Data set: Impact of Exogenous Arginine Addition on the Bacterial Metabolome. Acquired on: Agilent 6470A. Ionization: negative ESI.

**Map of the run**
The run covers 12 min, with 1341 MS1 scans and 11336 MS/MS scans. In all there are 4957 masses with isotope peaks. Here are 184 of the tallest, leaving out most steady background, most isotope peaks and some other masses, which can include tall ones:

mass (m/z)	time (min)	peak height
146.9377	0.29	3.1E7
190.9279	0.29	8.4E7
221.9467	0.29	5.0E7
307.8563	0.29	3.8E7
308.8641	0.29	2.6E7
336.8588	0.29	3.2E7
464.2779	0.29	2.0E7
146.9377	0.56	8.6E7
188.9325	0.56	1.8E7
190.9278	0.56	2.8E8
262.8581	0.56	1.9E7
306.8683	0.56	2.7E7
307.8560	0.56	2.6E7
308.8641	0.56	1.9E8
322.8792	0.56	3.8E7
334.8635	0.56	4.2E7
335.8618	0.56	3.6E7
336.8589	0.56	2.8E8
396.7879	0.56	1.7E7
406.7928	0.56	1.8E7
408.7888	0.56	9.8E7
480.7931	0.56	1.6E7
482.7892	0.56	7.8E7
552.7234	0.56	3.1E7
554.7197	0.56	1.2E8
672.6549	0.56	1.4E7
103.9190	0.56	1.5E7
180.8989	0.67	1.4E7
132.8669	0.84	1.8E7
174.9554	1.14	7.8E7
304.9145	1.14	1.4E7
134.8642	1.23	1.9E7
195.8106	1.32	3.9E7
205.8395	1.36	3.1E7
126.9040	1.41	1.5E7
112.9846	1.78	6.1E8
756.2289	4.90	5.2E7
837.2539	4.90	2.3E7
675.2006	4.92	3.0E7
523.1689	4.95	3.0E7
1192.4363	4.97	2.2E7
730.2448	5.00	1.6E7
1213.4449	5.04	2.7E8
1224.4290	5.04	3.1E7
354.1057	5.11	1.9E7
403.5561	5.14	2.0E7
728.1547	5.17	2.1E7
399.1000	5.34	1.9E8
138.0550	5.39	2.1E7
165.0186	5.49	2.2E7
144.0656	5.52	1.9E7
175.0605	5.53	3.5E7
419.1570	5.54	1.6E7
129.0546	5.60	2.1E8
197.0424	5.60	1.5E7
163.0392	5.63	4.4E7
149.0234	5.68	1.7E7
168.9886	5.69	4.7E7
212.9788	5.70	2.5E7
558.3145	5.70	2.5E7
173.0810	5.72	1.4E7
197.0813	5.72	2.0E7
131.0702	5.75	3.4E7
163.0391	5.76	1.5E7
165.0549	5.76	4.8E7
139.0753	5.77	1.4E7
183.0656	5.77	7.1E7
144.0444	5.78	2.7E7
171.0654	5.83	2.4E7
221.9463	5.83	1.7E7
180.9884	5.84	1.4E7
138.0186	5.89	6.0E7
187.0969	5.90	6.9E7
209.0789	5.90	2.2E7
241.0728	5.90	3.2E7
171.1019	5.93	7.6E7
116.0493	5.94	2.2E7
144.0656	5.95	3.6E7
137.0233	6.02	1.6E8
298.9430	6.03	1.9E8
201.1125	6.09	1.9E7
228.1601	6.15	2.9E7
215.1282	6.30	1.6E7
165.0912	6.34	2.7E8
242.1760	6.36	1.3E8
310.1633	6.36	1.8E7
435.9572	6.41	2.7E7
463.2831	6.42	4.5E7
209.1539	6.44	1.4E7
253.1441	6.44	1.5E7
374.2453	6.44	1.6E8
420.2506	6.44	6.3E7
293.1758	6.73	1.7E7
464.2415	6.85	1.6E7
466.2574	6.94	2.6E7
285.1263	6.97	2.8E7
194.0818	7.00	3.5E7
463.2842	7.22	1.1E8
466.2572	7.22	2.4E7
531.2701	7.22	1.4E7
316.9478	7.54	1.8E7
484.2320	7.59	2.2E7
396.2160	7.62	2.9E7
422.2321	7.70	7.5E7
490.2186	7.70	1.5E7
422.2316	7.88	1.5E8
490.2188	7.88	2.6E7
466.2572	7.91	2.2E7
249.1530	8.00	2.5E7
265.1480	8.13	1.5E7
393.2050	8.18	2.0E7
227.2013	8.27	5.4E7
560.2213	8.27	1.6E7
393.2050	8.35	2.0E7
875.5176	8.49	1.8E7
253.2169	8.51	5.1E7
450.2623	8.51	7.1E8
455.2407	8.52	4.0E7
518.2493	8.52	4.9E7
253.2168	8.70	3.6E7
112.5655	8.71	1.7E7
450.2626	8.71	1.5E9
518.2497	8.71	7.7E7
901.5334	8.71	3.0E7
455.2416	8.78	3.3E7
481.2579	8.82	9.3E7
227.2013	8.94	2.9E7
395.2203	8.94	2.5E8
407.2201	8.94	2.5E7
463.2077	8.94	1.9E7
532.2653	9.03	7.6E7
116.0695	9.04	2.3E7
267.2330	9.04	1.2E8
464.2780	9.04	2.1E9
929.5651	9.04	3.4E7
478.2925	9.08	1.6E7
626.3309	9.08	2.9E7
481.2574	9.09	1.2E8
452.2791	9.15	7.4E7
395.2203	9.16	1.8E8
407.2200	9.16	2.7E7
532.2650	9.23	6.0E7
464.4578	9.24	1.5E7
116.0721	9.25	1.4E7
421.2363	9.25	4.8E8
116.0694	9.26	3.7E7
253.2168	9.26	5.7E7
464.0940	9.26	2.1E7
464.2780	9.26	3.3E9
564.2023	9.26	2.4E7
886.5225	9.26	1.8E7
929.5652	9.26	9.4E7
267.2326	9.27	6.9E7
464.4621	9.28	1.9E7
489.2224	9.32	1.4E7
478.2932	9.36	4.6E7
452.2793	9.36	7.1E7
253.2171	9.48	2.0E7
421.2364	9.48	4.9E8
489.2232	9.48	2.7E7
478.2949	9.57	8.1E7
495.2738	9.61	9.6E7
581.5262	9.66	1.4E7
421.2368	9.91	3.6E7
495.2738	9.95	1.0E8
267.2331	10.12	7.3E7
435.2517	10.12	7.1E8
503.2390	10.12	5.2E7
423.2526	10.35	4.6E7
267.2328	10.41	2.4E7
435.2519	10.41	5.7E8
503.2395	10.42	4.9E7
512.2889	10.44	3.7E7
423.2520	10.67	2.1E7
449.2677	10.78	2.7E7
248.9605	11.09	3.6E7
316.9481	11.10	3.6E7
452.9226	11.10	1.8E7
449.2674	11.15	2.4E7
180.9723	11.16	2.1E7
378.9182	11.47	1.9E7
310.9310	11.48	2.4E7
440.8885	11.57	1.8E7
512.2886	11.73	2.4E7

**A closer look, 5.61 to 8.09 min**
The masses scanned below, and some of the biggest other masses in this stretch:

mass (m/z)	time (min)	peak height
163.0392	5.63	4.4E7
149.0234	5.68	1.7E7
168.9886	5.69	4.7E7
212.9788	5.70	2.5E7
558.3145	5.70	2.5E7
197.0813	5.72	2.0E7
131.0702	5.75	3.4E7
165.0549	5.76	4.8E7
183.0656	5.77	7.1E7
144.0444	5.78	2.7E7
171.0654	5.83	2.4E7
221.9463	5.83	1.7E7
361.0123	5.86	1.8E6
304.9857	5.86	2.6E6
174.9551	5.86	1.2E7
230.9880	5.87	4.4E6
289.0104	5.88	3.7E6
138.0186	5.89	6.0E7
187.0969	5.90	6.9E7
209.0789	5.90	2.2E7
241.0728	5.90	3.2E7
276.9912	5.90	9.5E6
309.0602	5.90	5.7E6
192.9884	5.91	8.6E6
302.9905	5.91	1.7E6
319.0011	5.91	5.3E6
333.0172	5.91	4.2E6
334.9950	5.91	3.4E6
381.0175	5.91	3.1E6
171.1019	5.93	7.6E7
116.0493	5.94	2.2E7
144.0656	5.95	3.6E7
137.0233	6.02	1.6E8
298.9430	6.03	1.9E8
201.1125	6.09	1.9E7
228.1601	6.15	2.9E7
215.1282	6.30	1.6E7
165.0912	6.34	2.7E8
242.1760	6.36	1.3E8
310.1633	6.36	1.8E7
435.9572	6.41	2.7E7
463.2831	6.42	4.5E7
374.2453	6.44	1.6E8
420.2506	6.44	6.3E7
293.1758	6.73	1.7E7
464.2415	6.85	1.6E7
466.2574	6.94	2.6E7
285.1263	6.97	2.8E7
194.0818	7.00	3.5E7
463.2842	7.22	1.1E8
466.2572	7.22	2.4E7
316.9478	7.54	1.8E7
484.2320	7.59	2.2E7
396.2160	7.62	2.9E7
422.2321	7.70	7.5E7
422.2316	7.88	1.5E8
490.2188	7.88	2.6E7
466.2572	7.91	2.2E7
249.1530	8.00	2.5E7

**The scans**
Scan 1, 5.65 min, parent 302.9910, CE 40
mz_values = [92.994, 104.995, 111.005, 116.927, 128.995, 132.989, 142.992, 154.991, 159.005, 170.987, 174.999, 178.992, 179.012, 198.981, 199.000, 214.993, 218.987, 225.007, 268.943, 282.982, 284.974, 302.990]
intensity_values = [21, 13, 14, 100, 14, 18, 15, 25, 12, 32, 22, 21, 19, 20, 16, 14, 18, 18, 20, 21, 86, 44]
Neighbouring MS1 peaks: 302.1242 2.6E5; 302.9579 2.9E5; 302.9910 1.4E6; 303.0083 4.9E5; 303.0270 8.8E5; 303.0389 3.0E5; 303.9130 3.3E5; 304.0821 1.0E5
Unassigned. The spectrum may be mixed.

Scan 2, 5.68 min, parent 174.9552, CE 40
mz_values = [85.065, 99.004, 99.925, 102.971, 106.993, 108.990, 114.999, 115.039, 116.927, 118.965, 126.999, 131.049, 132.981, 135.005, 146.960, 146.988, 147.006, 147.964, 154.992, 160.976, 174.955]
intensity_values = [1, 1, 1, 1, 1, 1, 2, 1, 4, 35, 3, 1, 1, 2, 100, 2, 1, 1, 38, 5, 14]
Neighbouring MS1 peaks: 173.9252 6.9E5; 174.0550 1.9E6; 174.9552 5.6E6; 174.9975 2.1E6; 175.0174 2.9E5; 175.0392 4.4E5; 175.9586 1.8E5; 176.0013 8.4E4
Likely inorganic or metal-containing ion.

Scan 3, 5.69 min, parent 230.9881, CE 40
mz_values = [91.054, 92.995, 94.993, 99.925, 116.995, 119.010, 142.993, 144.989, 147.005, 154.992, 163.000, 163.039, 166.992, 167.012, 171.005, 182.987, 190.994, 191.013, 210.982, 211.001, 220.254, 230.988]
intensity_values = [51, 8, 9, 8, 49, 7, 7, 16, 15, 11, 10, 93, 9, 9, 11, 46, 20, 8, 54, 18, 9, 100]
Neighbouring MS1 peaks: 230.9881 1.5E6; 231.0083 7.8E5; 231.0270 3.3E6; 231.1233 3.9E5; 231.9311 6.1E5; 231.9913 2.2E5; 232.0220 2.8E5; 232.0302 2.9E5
Likely formula C7H2F6O2 ([M-H]-, ion C7HF6O2-). The spectrum may be mixed.

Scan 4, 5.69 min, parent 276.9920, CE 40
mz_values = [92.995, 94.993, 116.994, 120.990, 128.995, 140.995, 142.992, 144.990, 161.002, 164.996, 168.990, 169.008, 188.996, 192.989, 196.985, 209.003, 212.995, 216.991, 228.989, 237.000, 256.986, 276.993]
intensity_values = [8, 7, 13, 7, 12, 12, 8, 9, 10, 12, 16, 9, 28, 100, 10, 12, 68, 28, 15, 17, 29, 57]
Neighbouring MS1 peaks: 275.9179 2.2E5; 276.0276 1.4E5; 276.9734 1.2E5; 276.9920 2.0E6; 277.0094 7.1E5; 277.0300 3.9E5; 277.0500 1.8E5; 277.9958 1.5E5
Tentative composition C8H3F6O4-. Another ion of the same compound would help confirm this.
Peak assignments: 276.993 C8H3F6O4- (precursor); 256.986 C8H2F5O4- (HF lost); 212.995 C7H2F5O2- (CHFO2 lost); 192.989 C7HF4O2- (CH2F2O2 lost); 120.990 C4F3O- (C4H3F3O3 lost); 116.994 C5F3- (C3H3F3O4 lost); 92.995 C3F3- (C5H3F3O4 lost)

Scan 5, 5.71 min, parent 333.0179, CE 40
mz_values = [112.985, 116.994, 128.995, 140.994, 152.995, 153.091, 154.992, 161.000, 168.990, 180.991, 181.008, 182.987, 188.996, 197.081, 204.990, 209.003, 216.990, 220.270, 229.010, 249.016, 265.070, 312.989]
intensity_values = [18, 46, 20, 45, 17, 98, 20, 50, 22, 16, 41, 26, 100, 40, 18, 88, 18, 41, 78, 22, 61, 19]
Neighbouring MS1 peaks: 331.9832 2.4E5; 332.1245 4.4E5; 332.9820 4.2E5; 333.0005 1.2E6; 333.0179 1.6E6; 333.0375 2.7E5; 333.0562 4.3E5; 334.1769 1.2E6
Candidate ion formulas, none certain: C13H14ClO6S- 0.24. The spectrum may be mixed.

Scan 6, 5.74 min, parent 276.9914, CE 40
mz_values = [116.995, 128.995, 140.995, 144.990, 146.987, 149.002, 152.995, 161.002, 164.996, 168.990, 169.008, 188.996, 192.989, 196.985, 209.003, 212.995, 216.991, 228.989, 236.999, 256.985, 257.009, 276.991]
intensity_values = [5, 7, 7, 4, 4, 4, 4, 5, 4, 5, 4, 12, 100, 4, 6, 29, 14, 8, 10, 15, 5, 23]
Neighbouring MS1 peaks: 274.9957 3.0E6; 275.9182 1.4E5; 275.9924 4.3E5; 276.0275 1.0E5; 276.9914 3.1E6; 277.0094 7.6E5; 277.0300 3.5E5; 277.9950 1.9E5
Tentative composition C8H3F6O4-. Another ion of the same compound would help confirm this.
Peak assignments: 276.991 C8H3F6O4- (precursor); 256.985 C8H2F5O4- (HF lost); 212.995 C7H2F5O2- (CHFO2 lost); 192.989 C7HF4O2- (CH2F2O2 lost); 116.995 C5F3- (C3H3F3O4 lost)

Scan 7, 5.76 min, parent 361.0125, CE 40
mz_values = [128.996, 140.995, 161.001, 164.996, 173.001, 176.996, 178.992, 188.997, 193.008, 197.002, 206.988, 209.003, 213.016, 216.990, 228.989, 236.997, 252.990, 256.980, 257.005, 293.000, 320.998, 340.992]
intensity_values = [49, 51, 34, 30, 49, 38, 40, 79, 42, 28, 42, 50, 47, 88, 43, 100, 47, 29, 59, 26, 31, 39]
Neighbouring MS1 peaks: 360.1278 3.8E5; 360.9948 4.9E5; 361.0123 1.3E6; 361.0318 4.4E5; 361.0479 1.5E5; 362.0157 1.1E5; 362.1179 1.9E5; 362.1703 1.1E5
Candidate ion formulas, none certain: C8H14N2O10PS- 0.18.

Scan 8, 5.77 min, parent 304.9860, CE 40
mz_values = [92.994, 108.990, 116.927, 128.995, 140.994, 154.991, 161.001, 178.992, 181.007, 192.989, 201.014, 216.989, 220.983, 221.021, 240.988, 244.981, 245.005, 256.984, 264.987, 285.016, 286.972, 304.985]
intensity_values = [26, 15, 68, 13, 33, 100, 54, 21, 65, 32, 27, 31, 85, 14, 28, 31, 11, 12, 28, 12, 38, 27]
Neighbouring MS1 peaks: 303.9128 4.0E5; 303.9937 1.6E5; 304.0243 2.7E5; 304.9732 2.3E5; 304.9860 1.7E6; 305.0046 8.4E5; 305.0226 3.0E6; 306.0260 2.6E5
Tentative composition C7H4F6NaO5-. Another ion of the same compound would help confirm this. The spectrum may be mixed.
Peak assignments: 304.985 C7H4F6NaO5- (precursor); 286.972 C7H2F6NaO4- (H2O lost); 256.984 C6H3F5NaO4- (CHFO lost); 240.988 C6H3F5NaO3- (CHFO2 lost); 192.989 C5H2F4NaO2- (C2H2F2O3 lost); 181.007 C4H3F6O- (C3HNaO4 lost)

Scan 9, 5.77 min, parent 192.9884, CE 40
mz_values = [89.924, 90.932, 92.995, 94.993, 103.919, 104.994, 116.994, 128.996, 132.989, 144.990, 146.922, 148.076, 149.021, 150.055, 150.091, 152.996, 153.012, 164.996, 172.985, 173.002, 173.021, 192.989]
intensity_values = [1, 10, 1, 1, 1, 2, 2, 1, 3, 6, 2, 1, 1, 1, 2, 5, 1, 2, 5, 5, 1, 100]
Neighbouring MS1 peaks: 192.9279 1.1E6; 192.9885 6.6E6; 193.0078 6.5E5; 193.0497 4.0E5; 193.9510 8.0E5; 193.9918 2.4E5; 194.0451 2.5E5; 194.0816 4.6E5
Elutes with scan 6, whose fragments include this mass, so it may be a piece formed before the scan. Without that clue: The ion is C5F7-. Another ion of the same compound would help confirm this.

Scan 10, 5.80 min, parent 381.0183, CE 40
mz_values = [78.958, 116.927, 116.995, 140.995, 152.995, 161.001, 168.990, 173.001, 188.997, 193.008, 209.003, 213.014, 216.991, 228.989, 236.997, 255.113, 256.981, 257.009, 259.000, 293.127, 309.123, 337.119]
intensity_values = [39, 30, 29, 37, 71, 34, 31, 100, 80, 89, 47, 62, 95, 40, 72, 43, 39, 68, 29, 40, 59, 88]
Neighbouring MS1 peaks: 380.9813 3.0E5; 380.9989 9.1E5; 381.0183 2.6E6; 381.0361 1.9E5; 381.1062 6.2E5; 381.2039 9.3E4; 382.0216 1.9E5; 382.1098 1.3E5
Candidate ion formulas, none certain: C17H14ClO6S- 0.10.

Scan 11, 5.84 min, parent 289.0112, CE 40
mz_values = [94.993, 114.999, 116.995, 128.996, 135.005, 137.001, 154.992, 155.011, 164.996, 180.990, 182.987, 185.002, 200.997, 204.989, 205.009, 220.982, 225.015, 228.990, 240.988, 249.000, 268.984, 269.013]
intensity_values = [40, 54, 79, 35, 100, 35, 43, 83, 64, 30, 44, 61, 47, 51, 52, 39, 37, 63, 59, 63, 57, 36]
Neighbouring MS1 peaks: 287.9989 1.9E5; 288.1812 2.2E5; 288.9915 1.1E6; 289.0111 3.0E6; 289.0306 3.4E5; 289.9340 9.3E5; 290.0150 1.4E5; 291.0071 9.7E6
Losses from the precursor: C2H4O2 to 228.990.

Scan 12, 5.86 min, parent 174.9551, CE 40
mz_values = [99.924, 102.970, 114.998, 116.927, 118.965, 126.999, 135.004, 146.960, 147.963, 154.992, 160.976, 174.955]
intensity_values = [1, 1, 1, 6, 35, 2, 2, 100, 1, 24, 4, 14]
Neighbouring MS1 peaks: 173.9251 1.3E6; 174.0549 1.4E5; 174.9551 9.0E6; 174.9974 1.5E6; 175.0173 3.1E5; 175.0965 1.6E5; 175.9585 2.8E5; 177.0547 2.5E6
Likely inorganic or metal-containing ion.

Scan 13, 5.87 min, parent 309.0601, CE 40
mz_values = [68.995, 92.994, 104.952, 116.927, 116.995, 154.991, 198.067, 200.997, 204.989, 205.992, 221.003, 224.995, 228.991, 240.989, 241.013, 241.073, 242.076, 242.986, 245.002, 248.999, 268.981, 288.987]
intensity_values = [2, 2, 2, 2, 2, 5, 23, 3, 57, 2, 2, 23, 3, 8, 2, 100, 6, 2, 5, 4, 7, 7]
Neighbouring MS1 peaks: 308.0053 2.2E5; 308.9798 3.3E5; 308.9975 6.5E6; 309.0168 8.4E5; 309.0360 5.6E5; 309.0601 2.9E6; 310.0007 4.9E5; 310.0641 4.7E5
Likely formula C12H10N4O2 ([M-H+HCOONa]-, ion C13H10N4NaO4-). Another ion of the same compound would help confirm this.
Peak assignments: 241.073 C12H9N4O2- (CHNaO2 lost); 198.067 C11H8N3O- (C2H2NNaO3 lost)

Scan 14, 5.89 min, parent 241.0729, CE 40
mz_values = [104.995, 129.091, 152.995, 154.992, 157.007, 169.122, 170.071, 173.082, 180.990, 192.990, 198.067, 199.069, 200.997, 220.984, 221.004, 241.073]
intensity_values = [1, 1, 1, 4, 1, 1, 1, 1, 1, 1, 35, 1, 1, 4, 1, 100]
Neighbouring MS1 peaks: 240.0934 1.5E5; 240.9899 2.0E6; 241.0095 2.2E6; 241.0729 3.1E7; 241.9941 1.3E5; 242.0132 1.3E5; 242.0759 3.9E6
Elutes with scan 13, and together they fit one molecule, C12H10N4O2, as [M-H+HCOONa]- there and [M-H]- here. [M-H]- of C12H10N4O2, probably lumichrome, Cc1cc2nc3[nH]c(=O)[nH]c(=O)c3nc2cc1C. Likely class: Pteridines and derivatives.
Structure candidates for C12H10N4O2 [M-H]-, most likely first: lumichrome, Cc1cc2nc3[nH]c(=O)[nH]c(=O)c3nc2cc1C, p=76%; 8,9-dimethyl-1H-pyrimido[5,4-c]cinnoline-2,4-dione, Cc1cc2nnc3c(=O)[nH]c(=O)[nH]c3c2cc1C, p=3%; none of these, p=21%
Peak assignments: 241.073 C12H9N4O2- (precursor); 198.067 C11H8N3O- (HNCO lost)

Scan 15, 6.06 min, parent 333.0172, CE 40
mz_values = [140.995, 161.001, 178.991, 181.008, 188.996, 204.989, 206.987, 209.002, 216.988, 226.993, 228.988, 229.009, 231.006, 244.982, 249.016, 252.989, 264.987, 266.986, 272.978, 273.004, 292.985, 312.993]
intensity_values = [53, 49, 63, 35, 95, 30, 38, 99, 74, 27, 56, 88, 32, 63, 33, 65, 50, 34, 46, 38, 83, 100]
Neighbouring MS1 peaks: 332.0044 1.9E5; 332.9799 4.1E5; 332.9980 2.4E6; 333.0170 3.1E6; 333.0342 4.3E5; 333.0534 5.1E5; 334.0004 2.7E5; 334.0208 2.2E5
Probably not a sample metabolite as such: cobalt adduct ion, CoC7H18N2O7S-. The spectrum may be mixed.

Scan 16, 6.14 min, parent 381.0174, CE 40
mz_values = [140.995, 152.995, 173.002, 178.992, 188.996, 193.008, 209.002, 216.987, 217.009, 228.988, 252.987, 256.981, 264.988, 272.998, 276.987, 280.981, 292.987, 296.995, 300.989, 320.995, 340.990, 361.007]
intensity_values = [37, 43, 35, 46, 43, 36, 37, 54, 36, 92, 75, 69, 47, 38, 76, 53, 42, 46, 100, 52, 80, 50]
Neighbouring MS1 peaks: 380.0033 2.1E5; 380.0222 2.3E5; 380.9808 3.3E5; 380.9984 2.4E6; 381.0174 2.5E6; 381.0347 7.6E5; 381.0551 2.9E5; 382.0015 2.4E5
Candidate ion formulas, none certain: C17H14ClO6S- 0.16. Losses from the precursor: HF to 361.007, C2H4O2 to 320.995. The spectrum may be mixed.

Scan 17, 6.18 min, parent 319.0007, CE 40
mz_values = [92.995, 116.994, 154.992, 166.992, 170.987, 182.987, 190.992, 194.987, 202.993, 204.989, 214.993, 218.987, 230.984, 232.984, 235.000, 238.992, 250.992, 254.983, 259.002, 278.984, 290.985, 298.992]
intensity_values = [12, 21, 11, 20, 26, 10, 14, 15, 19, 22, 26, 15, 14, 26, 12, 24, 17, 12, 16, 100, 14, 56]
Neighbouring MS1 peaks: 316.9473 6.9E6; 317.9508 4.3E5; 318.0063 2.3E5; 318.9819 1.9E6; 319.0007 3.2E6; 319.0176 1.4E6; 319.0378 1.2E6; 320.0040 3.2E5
Losses from the precursor: HF to 298.992. The spectrum may be mixed.

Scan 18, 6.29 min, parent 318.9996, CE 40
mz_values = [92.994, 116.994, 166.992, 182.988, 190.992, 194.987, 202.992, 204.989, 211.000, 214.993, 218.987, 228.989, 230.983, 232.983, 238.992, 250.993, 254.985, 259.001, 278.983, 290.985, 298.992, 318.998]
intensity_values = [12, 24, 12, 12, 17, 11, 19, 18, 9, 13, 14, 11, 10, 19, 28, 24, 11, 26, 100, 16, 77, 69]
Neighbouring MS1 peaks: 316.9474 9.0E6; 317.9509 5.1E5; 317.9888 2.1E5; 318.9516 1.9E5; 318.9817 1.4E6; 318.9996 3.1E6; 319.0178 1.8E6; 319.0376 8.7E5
Losses from the precursor: HF to 298.992. The spectrum may be mixed.

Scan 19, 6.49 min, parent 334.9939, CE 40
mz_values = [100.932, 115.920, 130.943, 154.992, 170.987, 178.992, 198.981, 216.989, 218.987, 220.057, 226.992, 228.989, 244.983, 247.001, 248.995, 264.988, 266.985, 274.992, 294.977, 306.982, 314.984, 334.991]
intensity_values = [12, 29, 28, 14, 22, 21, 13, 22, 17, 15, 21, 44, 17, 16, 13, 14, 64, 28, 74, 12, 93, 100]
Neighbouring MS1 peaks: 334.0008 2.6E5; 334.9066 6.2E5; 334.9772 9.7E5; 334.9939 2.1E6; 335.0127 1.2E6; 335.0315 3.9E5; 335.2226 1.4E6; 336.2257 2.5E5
Losses from the precursor: HF to 314.984. The spectrum may be mixed.

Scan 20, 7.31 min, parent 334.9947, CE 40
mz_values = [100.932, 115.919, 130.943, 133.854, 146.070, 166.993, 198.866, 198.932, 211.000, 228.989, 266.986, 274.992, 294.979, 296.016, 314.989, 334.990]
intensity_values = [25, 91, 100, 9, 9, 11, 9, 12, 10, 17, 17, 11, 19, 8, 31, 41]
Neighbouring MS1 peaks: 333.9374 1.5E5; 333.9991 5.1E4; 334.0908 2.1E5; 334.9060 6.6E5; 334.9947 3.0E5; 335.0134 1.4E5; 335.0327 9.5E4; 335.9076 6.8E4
Likely inorganic or metal-containing ion. The spectrum may be mixed.

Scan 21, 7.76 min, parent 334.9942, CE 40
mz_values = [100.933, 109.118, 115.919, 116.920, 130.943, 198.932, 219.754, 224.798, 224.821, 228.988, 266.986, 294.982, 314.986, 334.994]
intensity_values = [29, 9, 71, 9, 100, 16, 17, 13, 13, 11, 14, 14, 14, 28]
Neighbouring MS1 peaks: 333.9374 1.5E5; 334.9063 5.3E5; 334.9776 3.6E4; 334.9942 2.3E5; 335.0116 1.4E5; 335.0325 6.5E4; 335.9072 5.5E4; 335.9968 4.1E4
Likely inorganic or metal-containing ion. The spectrum may be mixed.

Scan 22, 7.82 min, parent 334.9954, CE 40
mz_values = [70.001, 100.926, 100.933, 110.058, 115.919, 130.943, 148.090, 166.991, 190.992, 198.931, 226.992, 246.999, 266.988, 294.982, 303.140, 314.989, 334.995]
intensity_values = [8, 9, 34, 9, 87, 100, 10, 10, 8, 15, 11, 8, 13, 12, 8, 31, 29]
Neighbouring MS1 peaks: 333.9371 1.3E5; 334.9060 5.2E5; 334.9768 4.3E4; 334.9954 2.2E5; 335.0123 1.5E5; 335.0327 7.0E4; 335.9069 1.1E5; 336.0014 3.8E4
Likely inorganic or metal-containing ion. The spectrum may be mixed.

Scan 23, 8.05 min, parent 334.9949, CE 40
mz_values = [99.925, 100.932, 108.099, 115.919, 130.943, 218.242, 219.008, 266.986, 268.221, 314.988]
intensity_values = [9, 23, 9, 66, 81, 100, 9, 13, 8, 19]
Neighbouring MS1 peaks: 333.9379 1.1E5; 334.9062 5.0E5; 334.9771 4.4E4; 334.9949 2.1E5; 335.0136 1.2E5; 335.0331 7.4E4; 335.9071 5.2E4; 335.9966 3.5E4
Likely inorganic or metal-containing ion. The spectrum may be mixed.

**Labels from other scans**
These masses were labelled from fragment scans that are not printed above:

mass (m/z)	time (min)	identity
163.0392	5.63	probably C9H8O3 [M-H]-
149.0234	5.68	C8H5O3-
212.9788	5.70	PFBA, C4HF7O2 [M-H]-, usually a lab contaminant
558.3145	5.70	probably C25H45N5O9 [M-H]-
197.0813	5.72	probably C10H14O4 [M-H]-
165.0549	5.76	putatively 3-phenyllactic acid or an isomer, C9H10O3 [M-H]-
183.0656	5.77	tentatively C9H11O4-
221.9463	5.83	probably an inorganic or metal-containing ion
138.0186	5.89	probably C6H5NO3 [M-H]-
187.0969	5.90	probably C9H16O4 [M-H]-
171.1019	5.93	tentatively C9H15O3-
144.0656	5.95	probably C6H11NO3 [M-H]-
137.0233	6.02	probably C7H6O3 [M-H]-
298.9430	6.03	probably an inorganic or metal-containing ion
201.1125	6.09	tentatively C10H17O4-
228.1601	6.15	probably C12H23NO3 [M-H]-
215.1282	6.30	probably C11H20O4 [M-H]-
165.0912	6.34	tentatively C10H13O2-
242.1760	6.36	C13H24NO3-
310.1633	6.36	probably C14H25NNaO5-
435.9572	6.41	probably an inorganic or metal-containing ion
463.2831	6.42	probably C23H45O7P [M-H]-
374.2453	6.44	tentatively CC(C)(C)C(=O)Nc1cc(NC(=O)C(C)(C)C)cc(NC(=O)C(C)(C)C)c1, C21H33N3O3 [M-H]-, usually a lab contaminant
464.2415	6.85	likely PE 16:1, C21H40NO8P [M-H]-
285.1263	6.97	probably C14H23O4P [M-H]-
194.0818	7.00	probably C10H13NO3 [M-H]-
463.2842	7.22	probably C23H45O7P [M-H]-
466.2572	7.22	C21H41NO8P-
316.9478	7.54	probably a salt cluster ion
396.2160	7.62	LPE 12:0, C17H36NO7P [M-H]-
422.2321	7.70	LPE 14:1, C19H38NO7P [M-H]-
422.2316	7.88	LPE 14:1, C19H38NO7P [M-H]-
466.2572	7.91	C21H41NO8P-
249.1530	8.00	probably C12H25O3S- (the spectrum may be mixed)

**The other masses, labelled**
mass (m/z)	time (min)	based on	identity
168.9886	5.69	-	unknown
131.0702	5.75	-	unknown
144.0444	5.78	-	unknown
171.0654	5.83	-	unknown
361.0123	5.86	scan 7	unknown
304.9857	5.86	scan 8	tentatively C7H4F6NaO5- (the spectrum may be mixed)
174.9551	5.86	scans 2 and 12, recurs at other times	probably an inorganic or metal-containing ion (perhaps background, or a peak's tail)
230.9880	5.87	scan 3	probably C7H2F6O2 [M-H]- (the spectrum may be mixed)
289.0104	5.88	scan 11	unknown
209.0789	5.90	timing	probably [M+Na-2H]- of the molecule that gives 187.0969 (C9H16O4)
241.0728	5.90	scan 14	likely lumichrome, C12H10N4O2 [M-H]-
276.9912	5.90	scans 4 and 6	tentatively C8H3F6O4-
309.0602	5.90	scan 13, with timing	probably [M-H+HCOONa]- of the molecule that gives 241.0728 (likely lumichrome)
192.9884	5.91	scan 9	probably C5F7-
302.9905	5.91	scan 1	unknown
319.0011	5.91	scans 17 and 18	unknown
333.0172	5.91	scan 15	probably a cobalt adduct ion
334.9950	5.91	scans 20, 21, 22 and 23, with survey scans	probably an isotope peak of 332.9977
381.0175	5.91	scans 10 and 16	unknown
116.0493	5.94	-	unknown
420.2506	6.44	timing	probably [M+HCOO]- of the molecule that gives 374.2453 (C21H33N3O3), usually a lab contaminant
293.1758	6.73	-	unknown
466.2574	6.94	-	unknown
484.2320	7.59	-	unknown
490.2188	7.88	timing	probably [M-H+HCOONa]- of the molecule that gives 422.2316 (LPE 14:1)

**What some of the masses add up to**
- At 5.90 min, 2 masses probably come from one molecule, likely lumichrome (C12H10N4O2): 241.0728 [M-H]- and 309.0602 [M-H+HCOONa]-.
- At 5.90 min, 2 masses probably come from one molecule, C9H16O4: 187.0969 [M-H]- and 209.0789 [M+Na-2H]-.
- At 6.44 min, 2 masses probably come from one molecule, tentatively CC(C)(C)C(=O)Nc1cc(NC(=O)C(C)(C)C)cc(NC(=O)C(C)(C)C)c1 (C21H33N3O3), usually a lab contaminant: 374.2453 [M-H]- and 420.2506 [M+HCOO]-.
- At 7.88 min, 2 masses probably come from one molecule, LPE 14:1 (C19H38NO7P): 422.2316 [M-H]- and 490.2188 [M-H+HCOONa]-.